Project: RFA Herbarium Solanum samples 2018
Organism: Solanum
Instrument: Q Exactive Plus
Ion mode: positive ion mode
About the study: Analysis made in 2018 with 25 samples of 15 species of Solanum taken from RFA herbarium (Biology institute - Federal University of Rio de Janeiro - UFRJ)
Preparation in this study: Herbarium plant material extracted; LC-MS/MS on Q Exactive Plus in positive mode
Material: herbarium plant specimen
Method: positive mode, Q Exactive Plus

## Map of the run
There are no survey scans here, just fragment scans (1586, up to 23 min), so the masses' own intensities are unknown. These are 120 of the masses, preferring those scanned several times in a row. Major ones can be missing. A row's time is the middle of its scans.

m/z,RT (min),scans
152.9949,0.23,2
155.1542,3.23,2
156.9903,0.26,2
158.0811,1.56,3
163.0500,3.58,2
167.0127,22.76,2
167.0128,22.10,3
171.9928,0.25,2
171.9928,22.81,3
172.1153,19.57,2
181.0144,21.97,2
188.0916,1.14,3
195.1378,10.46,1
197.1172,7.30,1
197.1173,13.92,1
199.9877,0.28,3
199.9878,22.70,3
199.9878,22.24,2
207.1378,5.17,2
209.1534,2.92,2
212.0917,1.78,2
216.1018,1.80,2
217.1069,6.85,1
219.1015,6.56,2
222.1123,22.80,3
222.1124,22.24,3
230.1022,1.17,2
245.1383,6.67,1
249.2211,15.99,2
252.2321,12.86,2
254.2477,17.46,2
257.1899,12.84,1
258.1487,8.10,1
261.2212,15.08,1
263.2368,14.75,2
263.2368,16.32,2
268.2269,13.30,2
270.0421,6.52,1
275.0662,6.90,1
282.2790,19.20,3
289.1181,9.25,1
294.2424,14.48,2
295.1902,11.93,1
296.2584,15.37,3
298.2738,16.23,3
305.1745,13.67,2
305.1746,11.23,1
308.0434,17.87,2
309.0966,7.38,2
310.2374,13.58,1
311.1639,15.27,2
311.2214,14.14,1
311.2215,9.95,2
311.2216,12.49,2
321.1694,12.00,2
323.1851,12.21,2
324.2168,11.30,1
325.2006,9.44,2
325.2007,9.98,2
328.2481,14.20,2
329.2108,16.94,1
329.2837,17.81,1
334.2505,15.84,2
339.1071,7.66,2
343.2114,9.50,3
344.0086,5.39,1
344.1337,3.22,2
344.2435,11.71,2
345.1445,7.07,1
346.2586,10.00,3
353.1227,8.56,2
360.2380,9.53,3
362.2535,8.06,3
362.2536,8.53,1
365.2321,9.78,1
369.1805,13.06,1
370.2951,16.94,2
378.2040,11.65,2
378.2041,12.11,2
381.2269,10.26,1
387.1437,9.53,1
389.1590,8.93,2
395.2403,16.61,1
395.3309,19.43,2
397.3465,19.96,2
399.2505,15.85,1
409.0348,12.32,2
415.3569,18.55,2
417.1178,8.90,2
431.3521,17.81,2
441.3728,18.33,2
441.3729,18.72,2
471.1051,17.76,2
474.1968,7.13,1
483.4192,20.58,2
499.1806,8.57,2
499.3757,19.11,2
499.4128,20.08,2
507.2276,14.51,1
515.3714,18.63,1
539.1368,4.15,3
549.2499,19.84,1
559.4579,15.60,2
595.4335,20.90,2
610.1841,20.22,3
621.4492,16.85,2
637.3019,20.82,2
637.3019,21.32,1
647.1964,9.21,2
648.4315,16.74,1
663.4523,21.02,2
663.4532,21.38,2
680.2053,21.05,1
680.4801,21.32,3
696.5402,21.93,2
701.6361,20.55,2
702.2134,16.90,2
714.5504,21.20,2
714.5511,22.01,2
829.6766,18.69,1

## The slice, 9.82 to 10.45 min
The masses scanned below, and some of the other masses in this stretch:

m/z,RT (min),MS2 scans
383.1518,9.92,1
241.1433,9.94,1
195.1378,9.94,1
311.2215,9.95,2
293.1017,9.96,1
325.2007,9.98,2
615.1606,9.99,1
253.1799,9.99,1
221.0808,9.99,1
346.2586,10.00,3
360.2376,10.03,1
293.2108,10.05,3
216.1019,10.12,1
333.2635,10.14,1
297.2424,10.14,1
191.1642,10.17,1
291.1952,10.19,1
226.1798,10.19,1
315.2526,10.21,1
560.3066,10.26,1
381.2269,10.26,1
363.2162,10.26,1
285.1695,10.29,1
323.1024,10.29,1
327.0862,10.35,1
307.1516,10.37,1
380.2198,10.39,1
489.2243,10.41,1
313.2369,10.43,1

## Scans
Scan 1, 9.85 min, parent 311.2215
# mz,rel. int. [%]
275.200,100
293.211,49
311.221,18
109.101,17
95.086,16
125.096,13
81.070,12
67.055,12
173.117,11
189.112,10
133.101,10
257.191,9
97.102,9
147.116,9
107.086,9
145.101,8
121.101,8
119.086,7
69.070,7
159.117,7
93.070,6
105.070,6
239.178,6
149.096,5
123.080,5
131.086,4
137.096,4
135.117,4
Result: Composition C18H31O4+; not identified further. Likely class: Fatty Acyls.
Peak formulas, by exact mass:
311.221: precursor
293.211: C18H29O3+ (H2O lost)
275.200: C18H27O2+ (2 H2O lost)
257.191: C18H25O+ (3 H2O lost)
239.178: C18H23+
189.112: C9H17O4+
173.117: C9H17O3+
159.117: C12H15+
149.096: C10H13O+
147.116: C11H15+
145.101: C11H13+
137.096: C9H13O+
135.117: C10H15+
133.101: C10H13+
131.086: C10H11+
125.096: C8H13O+
123.080: C8H11O+
121.101: C9H13+
119.086: C9H11+
109.101: C8H13+
107.086: C8H11+
105.070: C8H9+
97.102: C7H13+
95.086: C7H11+
93.070: C7H9+
81.070: C6H9+
69.070: C5H9+
67.055: C5H7+

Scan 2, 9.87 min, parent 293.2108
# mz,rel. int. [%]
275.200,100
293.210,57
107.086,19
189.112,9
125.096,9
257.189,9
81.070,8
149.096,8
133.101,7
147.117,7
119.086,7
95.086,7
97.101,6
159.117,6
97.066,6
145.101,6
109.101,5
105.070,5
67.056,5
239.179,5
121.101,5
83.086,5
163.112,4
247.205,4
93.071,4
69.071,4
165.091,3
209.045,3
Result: Composition C18H29O3+; not identified further.
Peak formulas, by exact mass:
293.210: precursor
275.200: C18H27O2+ (H2O lost)
257.189: C18H25O+ (2 H2O lost)
247.205: C17H27O+ (CH2O2 lost)
239.179: C18H23+ (3 H2O lost)
163.112: C11H15O+
159.117: C12H15+
149.096: C10H13O+
147.117: C11H15+
145.101: C11H13+
133.101: C10H13+
125.096: C8H13O+
121.101: C9H13+
119.086: C9H11+
109.101: C8H13+
107.086: C8H11+
105.070: C8H9+
97.101: C7H13+
95.086: C7H11+
83.086: C6H11+
81.070: C6H9+

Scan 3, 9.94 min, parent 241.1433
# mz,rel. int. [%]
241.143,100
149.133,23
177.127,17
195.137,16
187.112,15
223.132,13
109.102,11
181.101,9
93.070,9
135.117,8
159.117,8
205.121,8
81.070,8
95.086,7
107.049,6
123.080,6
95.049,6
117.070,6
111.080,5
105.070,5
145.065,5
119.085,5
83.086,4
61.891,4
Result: C13H21O4+; most likely C13H20O4 as [M+H]+. No structure assigned.
Peak formulas, by exact mass:
241.143: precursor
223.132: C13H19O3+ (H2O lost)
195.137: C12H19O2+ (CH2O2 lost)
187.112: C13H15O+ (3 H2O lost)
177.127: C12H17O+ (CH2O2 + H2O lost)
159.117: C12H15+
149.133: C11H17+ (C2H4O4 lost)
145.065: C10H9O+
135.117: C10H15+
123.080: C8H11O+
119.085: C9H11+
117.070: C9H9+
111.080: C7H11O+
109.102: C8H13+
107.049: C7H7O+
105.070: C8H9+
95.086: C7H11+
95.049: C6H7O+
93.070: C7H9+
83.086: C6H11+
81.070: C6H9+

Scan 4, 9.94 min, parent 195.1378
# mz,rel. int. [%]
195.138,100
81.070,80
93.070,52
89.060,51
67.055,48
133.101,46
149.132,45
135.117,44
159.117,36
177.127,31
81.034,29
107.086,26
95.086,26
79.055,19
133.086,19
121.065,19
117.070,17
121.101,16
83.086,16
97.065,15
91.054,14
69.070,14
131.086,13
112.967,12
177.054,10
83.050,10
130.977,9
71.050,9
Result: Composition C12H19O2+; not identified further.
Peak formulas, by exact mass:
195.138: precursor
177.127: C12H17O+ (H2O lost)
159.117: C12H15+ (2 H2O lost)
149.132: C11H17+ (CH2O2 lost)
135.117: C10H15+ (C2H4O2 lost)
133.101: C10H13+ (C2H6O2 lost)
131.086: C10H11+
121.101: C9H13+ (C3H6O2 lost)
121.065: C8H9O+ (C4H10O lost)
117.070: C9H9+
107.086: C8H11+ (C4H8O2 lost)
97.065: C6H9O+ (C6H10O lost)
95.086: C7H11+
93.070: C7H9+
91.054: C7H7+
83.086: C6H11+
83.050: C5H7O+
81.070: C6H9+
81.034: C5H5O+
79.055: C6H7+
71.050: C4H7O+
69.070: C5H9+
67.055: C5H7+

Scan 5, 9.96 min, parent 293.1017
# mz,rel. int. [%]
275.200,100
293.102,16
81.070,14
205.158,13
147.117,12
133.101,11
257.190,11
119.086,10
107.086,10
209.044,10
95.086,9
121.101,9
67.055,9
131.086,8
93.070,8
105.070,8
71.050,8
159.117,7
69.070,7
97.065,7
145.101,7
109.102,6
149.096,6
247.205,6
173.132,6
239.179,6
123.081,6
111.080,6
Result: By mass alone: 159.117 C12H15+, 149.096 C10H13O+, 147.117 C11H15+, 145.101 C11H13+, 133.101 C10H13+, 131.086 C10H11+, 121.101 C9H13+, 119.086 C9H11+, 111.080 C7H11O+, 109.102 C8H13+, 107.086 C8H11+, 105.070 C8H9+, 97.065 C6H9O+, 95.086 C7H11+, 93.070 C7H9+, 81.070 C6H9+, 71.050 C4H7O+.

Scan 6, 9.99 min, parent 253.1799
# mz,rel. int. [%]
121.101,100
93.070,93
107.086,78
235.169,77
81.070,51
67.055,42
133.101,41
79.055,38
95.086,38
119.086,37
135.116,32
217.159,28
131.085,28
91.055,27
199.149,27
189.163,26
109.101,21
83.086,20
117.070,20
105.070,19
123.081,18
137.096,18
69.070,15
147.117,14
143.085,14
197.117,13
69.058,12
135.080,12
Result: Composition C15H25O3+; not identified further.
Peak formulas, by exact mass:
235.169: C15H23O2+ (H2O lost)
217.159: C15H21O+ (2 H2O lost)
199.149: C15H19+ (3 H2O lost)
197.117: C11H17O3+ (C4H8 lost)
189.163: C14H21+ (CH2O2 + H2O lost)
147.117: C11H15+
137.096: C9H13O+
135.116: C10H15+
135.080: C9H11O+
133.101: C10H13+
131.085: C10H11+
123.081: C8H11O+
121.101: C9H13+
119.086: C9H11+
117.070: C9H9+
109.101: C8H13+
107.086: C8H11+
105.070: C8H9+
95.086: C7H11+
93.070: C7H9+
91.055: C7H7+
83.086: C6H11+
81.070: C6H9+
79.055: C6H7+
69.070: C5H9+
67.055: C5H7+

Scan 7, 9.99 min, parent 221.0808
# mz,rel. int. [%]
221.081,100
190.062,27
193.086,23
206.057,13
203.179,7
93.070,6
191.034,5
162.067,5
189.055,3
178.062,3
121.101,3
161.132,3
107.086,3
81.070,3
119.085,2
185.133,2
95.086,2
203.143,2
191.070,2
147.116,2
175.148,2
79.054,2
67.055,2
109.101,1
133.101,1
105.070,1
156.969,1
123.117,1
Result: Composition C12H13O4+; not identified further.
Peak formulas, by exact mass:
221.081: precursor
206.057: C11H10O4+•
193.086: C11H13O3+ (CO lost)
191.070: C11H11O3+ (CH2O lost)
191.034: C10H7O4+ (C2H6 lost)
190.062: C11H10O3+•
189.055: C11H9O3+ (CH4O lost)
178.062: C10H10O3+•
162.067: C10H10O2+•
133.101: C10H13+ (C2O4 lost)
121.101: C9H13+ (C3O4 lost)
119.085: C9H11+
107.086: C8H11+
105.070: C8H9+
93.070: C7H9+
81.070: C6H9+
79.054: C6H7+
67.055: C5H7+

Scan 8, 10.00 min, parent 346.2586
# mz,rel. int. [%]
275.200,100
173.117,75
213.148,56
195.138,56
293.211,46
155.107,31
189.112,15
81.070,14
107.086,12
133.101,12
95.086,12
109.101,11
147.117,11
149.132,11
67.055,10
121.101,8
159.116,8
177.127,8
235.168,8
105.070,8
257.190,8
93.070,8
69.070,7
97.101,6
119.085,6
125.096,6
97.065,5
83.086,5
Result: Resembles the [M+NH4]+ spectrum of FA 18:1;O3 (m/z 348.2744); the precursor differs by -H2. That gives C18H32O5 ([M+NH4]+). Treat the relationship as a lead only.
Peak formulas, by exact mass:
293.211: C18H29O3+ (2 H2O + NH3 lost)
275.200: C18H27O2+
257.190: C18H25O+
213.148: C12H21O3+
177.127: C12H17O+
173.117: C9H17O3+
159.116: C12H15+
155.107: C9H15O2+
149.132: C11H17+
147.117: C11H15+
133.101: C10H13+
125.096: C8H13O+
121.101: C9H13+
119.085: C9H11+
109.101: C8H13+
107.086: C8H11+
105.070: C8H9+

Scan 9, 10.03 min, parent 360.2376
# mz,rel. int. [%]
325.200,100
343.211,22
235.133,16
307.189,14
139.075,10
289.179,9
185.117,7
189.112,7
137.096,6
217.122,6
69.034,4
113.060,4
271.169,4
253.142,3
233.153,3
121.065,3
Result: C18H34NO6+; most likely C18H30O6 as [M+NH4]+. No structure assigned.
Peak formulas, by exact mass:
343.211: C18H31O6+ (NH3 lost)
325.200: C18H29O5+ (H2O + NH3 lost)
289.179: C18H25O3+
189.112: C9H17O4+
185.117: C10H17O3+
139.075: C8H11O2+
137.096: C9H13O+
113.060: C6H9O2+
69.034: C4H5O+

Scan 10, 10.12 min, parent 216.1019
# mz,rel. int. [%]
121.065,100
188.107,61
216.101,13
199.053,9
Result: C13H14NO2+; most likely C13H13NO2 as [M+H]+. No structure assigned.
Peak formulas, by exact mass:
216.101: precursor
188.107: C12H14NO+ (CO lost)
121.065: C8H9O+ (C5H5NO lost)
Ranked candidates for C13H13NO2 [M+H]+:
O=Cc1cccn1CCc1ccc(O)cc1 (in silico) 0.21
not listed 0.79

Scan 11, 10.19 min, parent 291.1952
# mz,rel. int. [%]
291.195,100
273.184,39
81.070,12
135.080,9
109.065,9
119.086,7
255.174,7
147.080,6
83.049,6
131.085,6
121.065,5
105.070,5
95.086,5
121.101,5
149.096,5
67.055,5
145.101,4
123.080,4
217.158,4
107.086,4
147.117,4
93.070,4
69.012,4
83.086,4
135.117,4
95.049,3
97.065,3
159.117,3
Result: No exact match. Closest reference: FA 18:2;O3 ([M+H-2H2O]+ 293.2111), shifted by -2.0157 (-H2). Ion formula C18H27O3+. The scaffold is a hypothesis.
Peak formulas, by exact mass:
291.195: precursor
273.184: C18H25O2+ (H2O lost)
255.174: C18H23O+ (2 H2O lost)
159.117: C12H15+
149.096: C10H13O+
147.117: C11H15+
147.080: C10H11O+
145.101: C11H13+
135.117: C10H15+
135.080: C9H11O+
131.085: C10H11+
123.080: C8H11O+
121.101: C9H13+
121.065: C8H9O+
119.086: C9H11+
109.065: C7H9O+
107.086: C8H11+
105.070: C8H9+
97.065: C6H9O+
95.086: C7H11+
95.049: C6H7O+
93.070: C7H9+
83.086: C6H11+
81.070: C6H9+
67.055: C5H7+

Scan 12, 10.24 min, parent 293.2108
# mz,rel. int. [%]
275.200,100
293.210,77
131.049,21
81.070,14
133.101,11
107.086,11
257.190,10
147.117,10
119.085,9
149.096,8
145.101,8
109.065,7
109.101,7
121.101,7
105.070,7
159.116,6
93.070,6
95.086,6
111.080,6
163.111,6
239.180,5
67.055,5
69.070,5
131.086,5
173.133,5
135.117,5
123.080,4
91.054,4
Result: Composition C18H29O3+; not identified further.
Peak formulas, by exact mass:
293.210: precursor
275.200: C18H27O2+ (H2O lost)
257.190: C18H25O+ (2 H2O lost)
239.180: C18H23+ (3 H2O lost)
173.133: C13H17+
163.111: C11H15O+
159.116: C12H15+
149.096: C10H13O+
147.117: C11H15+
145.101: C11H13+
135.117: C10H15+
133.101: C10H13+
131.086: C10H11+
131.049: C9H7O+
123.080: C8H11O+
121.101: C9H13+
119.085: C9H11+
111.080: C7H11O+
109.101: C8H13+
109.065: C7H9O+
107.086: C8H11+
105.070: C8H9+
95.086: C7H11+
93.070: C7H9+
91.054: C7H7+
81.070: C6H9+
69.070: C5H9+
67.055: C5H7+

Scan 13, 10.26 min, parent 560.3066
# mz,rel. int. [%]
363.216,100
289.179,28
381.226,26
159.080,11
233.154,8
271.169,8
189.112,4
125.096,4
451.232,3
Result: C27H46NO11+; most likely C27H42O11 as [M+NH4]+. No structure assigned.
Peak formulas, by exact mass:
381.226: C21H33O6+
363.216: C21H31O5+
289.179: C18H25O3+
271.169: C18H23O2+
233.154: C15H21O2+
189.112: C9H17O4+
159.080: C11H11O+

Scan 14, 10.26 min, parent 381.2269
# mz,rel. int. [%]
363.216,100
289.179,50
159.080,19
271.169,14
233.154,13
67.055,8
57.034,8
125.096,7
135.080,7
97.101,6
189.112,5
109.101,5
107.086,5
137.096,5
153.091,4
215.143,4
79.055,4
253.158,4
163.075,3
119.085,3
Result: Composition C21H33O6+; not identified further.
Peak formulas, by exact mass:
363.216: C21H31O5+ (H2O lost)
289.179: C18H25O3+ (C3H8O3 lost)
271.169: C18H23O2+
253.158: C18H21O+
233.154: C15H21O2+
215.143: C15H19O+
189.112: C9H17O4+
159.080: C11H11O+
153.091: C9H13O2+
137.096: C9H13O+
135.080: C9H11O+
125.096: C8H13O+
109.101: C8H13+
107.086: C8H11+
97.101: C7H13+
79.055: C6H7+
67.055: C5H7+
57.034: C3H5O+

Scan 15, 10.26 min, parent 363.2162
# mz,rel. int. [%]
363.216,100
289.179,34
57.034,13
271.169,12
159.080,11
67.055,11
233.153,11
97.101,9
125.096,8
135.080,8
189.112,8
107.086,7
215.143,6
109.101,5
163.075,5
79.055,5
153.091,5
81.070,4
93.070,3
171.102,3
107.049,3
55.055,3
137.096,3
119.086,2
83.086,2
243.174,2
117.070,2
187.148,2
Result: Composition C21H31O5+; not identified further.
Peak formulas, by exact mass:
363.216: precursor
289.179: C18H25O3+ (C3H6O2 lost)
271.169: C18H23O2+ (C3H8O3 lost)
243.174: C17H23O+
233.153: C15H21O2+
215.143: C15H19O+
189.112: C9H17O4+
187.148: C14H19+
171.102: C9H15O3+
163.075: C10H11O2+
159.080: C11H11O+
153.091: C9H13O2+
137.096: C9H13O+
135.080: C9H11O+
125.096: C8H13O+
119.086: C9H11+
117.070: C9H9+
109.101: C8H13+
107.086: C8H11+
107.049: C7H7O+
97.101: C7H13+
93.070: C7H9+
83.086: C6H11+
81.070: C6H9+
79.055: C6H7+
67.055: C5H7+
57.034: C3H5O+
55.055: C4H7+

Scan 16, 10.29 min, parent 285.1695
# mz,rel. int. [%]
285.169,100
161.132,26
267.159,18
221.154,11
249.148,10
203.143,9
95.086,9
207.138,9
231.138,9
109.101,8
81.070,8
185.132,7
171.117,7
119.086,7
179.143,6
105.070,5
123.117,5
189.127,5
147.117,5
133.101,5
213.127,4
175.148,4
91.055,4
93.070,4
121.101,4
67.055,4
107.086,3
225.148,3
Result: Composition C15H25O5+; not identified further.
Peak formulas, by exact mass:
285.169: precursor
267.159: C15H23O4+ (H2O lost)
249.148: C15H21O3+ (2 H2O lost)
231.138: C15H19O2+ (3 H2O lost)
225.148: C13H21O3+ (C2H4O2 lost)
221.154: C14H21O2+ (CH2O2 + H2O lost)
213.127: C15H17O+
207.138: C13H19O2+ (C2H6O3 lost)
203.143: C14H19O+
189.127: C13H17O+
185.132: C14H17+
179.143: C12H19O+
175.148: C13H19+
171.117: C13H15+
161.132: C12H17+
147.117: C11H15+
133.101: C10H13+
123.117: C9H15+
121.101: C9H13+
119.086: C9H11+
109.101: C8H13+
107.086: C8H11+
105.070: C8H9+
95.086: C7H11+
93.070: C7H9+
91.055: C7H7+
81.070: C6H9+
67.055: C5H7+

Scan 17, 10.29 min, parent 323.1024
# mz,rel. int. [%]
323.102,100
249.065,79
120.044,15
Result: C18H15N2O4+; most likely C18H14N2O4 as [M+H]+. No structure assigned.
Peak formulas, by exact mass:
323.102: precursor
249.065: C15H9N2O2+ (C3H6O2 lost)
120.044: C7H6NO+

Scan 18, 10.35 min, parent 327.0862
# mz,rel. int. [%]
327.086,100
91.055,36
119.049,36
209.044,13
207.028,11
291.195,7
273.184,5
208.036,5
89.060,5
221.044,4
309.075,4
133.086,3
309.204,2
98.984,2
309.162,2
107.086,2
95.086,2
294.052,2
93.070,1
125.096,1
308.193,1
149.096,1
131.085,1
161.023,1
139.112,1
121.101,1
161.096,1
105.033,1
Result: C18H15O6+; most likely C18H14O6 as [M+H]+. No structure assigned.
Peak formulas, by exact mass:
327.086: precursor
309.075: C18H13O5+ (H2O lost)
221.044: C11H9O5+
209.044: C10H9O5+
208.036: C10H8O5+•
207.028: C10H7O5+
119.049: C8H7O+
91.055: C7H7+

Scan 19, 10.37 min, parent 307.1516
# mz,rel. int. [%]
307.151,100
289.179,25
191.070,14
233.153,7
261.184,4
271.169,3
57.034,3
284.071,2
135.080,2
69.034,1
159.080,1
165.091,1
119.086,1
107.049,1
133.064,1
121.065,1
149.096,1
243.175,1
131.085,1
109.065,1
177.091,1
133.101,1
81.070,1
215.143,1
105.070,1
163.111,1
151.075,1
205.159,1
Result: Composition C15H24NaO5+; not identified further. This ion alone may not settle the call.

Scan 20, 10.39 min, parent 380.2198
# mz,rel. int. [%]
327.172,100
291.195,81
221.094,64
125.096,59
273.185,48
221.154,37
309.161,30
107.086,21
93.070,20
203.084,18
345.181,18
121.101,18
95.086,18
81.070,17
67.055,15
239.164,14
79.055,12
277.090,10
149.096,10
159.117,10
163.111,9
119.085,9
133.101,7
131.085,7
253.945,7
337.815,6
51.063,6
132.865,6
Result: By mass alone: 159.117 C12H15+, 149.096 C10H13O+, 133.101 C10H13+, 131.085 C10H11+, 125.096 C8H13O+, 121.101 C9H13+, 119.085 C9H11+, 107.086 C8H11+, 95.086 C7H11+, 93.070 C7H9+, 81.070 C6H9+, 79.055 C6H7+, 67.055 C5H7+.

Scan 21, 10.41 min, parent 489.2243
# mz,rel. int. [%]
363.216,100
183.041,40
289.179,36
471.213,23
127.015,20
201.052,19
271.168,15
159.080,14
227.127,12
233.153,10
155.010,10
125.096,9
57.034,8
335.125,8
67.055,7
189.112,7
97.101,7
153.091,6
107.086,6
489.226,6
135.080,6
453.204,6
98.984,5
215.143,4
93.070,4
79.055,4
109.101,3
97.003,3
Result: Formula candidates: C28H34NaO6+ 0.81. Top candidate: [M+Na]+ of C28H34O6. Under C28H34NaO6+: assigned ions: 471.213 C28H32NaO5+, 363.216 C21H31O5+, 335.125 C19H20NaO4+, 289.179 C18H25O3+, 271.168 C18H23O2+, 233.153 C15H21O2+, 227.127 C12H19O4+, 215.143 C15H19O+, 201.052 C10H10NaO3+, 189.112 C9H17O4+, 183.041 C10H8NaO2+, 159.080 C11H11O+, 153.091 C9H13O2+, 135.080 C9H11O+, 127.015 C7H4NaO+, 125.096 C8H13O+, 107.086 C8H11+, 97.101 C7H13+, 67.055 C5H7+, 57.034 C3H5O+. Losses from the precursor: H2O to 471.213.

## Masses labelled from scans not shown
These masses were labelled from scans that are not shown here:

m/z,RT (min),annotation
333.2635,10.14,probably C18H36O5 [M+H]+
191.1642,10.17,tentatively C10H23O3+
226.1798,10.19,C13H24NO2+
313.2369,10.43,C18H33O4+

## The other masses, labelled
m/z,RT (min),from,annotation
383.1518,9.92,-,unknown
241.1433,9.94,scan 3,probably C13H20O4 [M+H]+
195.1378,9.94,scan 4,C12H19O2+
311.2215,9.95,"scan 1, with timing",probably [M+H-H2O]+ of the molecule that gives 346.2586 (C18H32O5)
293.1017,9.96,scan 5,unknown
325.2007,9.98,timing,probably [M+H-H2O]+ of the molecule that gives 360.2376 (C18H30O6)
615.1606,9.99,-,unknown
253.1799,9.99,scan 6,C15H25O3+
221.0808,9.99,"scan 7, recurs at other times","C12H13O4+ (perhaps background, or a peak's tail)"
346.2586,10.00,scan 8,probably C18H32O5 [M+NH4]+
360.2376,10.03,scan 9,probably C18H30O6 [M+NH4]+
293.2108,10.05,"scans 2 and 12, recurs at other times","C18H29O3+ (perhaps background, or a peak's tail)"
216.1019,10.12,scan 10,probably C13H13NO2 [M+H]+
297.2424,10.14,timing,probably [M+H-2H2O]+ of the molecule that gives 333.2635 (C18H36O5)
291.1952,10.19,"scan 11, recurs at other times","C18H27O3+ (perhaps background, or a peak's tail)"
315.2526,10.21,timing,probably [M+H-H2O]+ of the molecule that gives 333.2635 (C18H36O5)
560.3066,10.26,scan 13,probably C27H42O11 [M+NH4]+
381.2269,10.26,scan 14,C21H33O6+
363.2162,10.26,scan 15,C21H31O5+
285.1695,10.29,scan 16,C15H25O5+
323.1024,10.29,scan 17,probably C18H14N2O4 [M+H]+
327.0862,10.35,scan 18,probably C18H14O6 [M+H]+
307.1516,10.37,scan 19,probably C15H24NaO5+
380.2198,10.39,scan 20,unknown
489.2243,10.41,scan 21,unknown

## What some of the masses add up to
- At 10.00 min, 2 masses probably come from one molecule, C18H32O5: 346.2586 [M+NH4]+ and 311.2215 [M+H-H2O]+.
- At 10.03 min, 2 masses probably come from one molecule, C18H30O6: 360.2376 [M+NH4]+ and 325.2007 [M+H-H2O]+.
- At 10.14 min, 3 masses probably come from one molecule, C18H36O5: 333.2635 [M+H]+, 315.2526 [M+H-H2O]+ and 297.2424 [M+H-2H2O]+.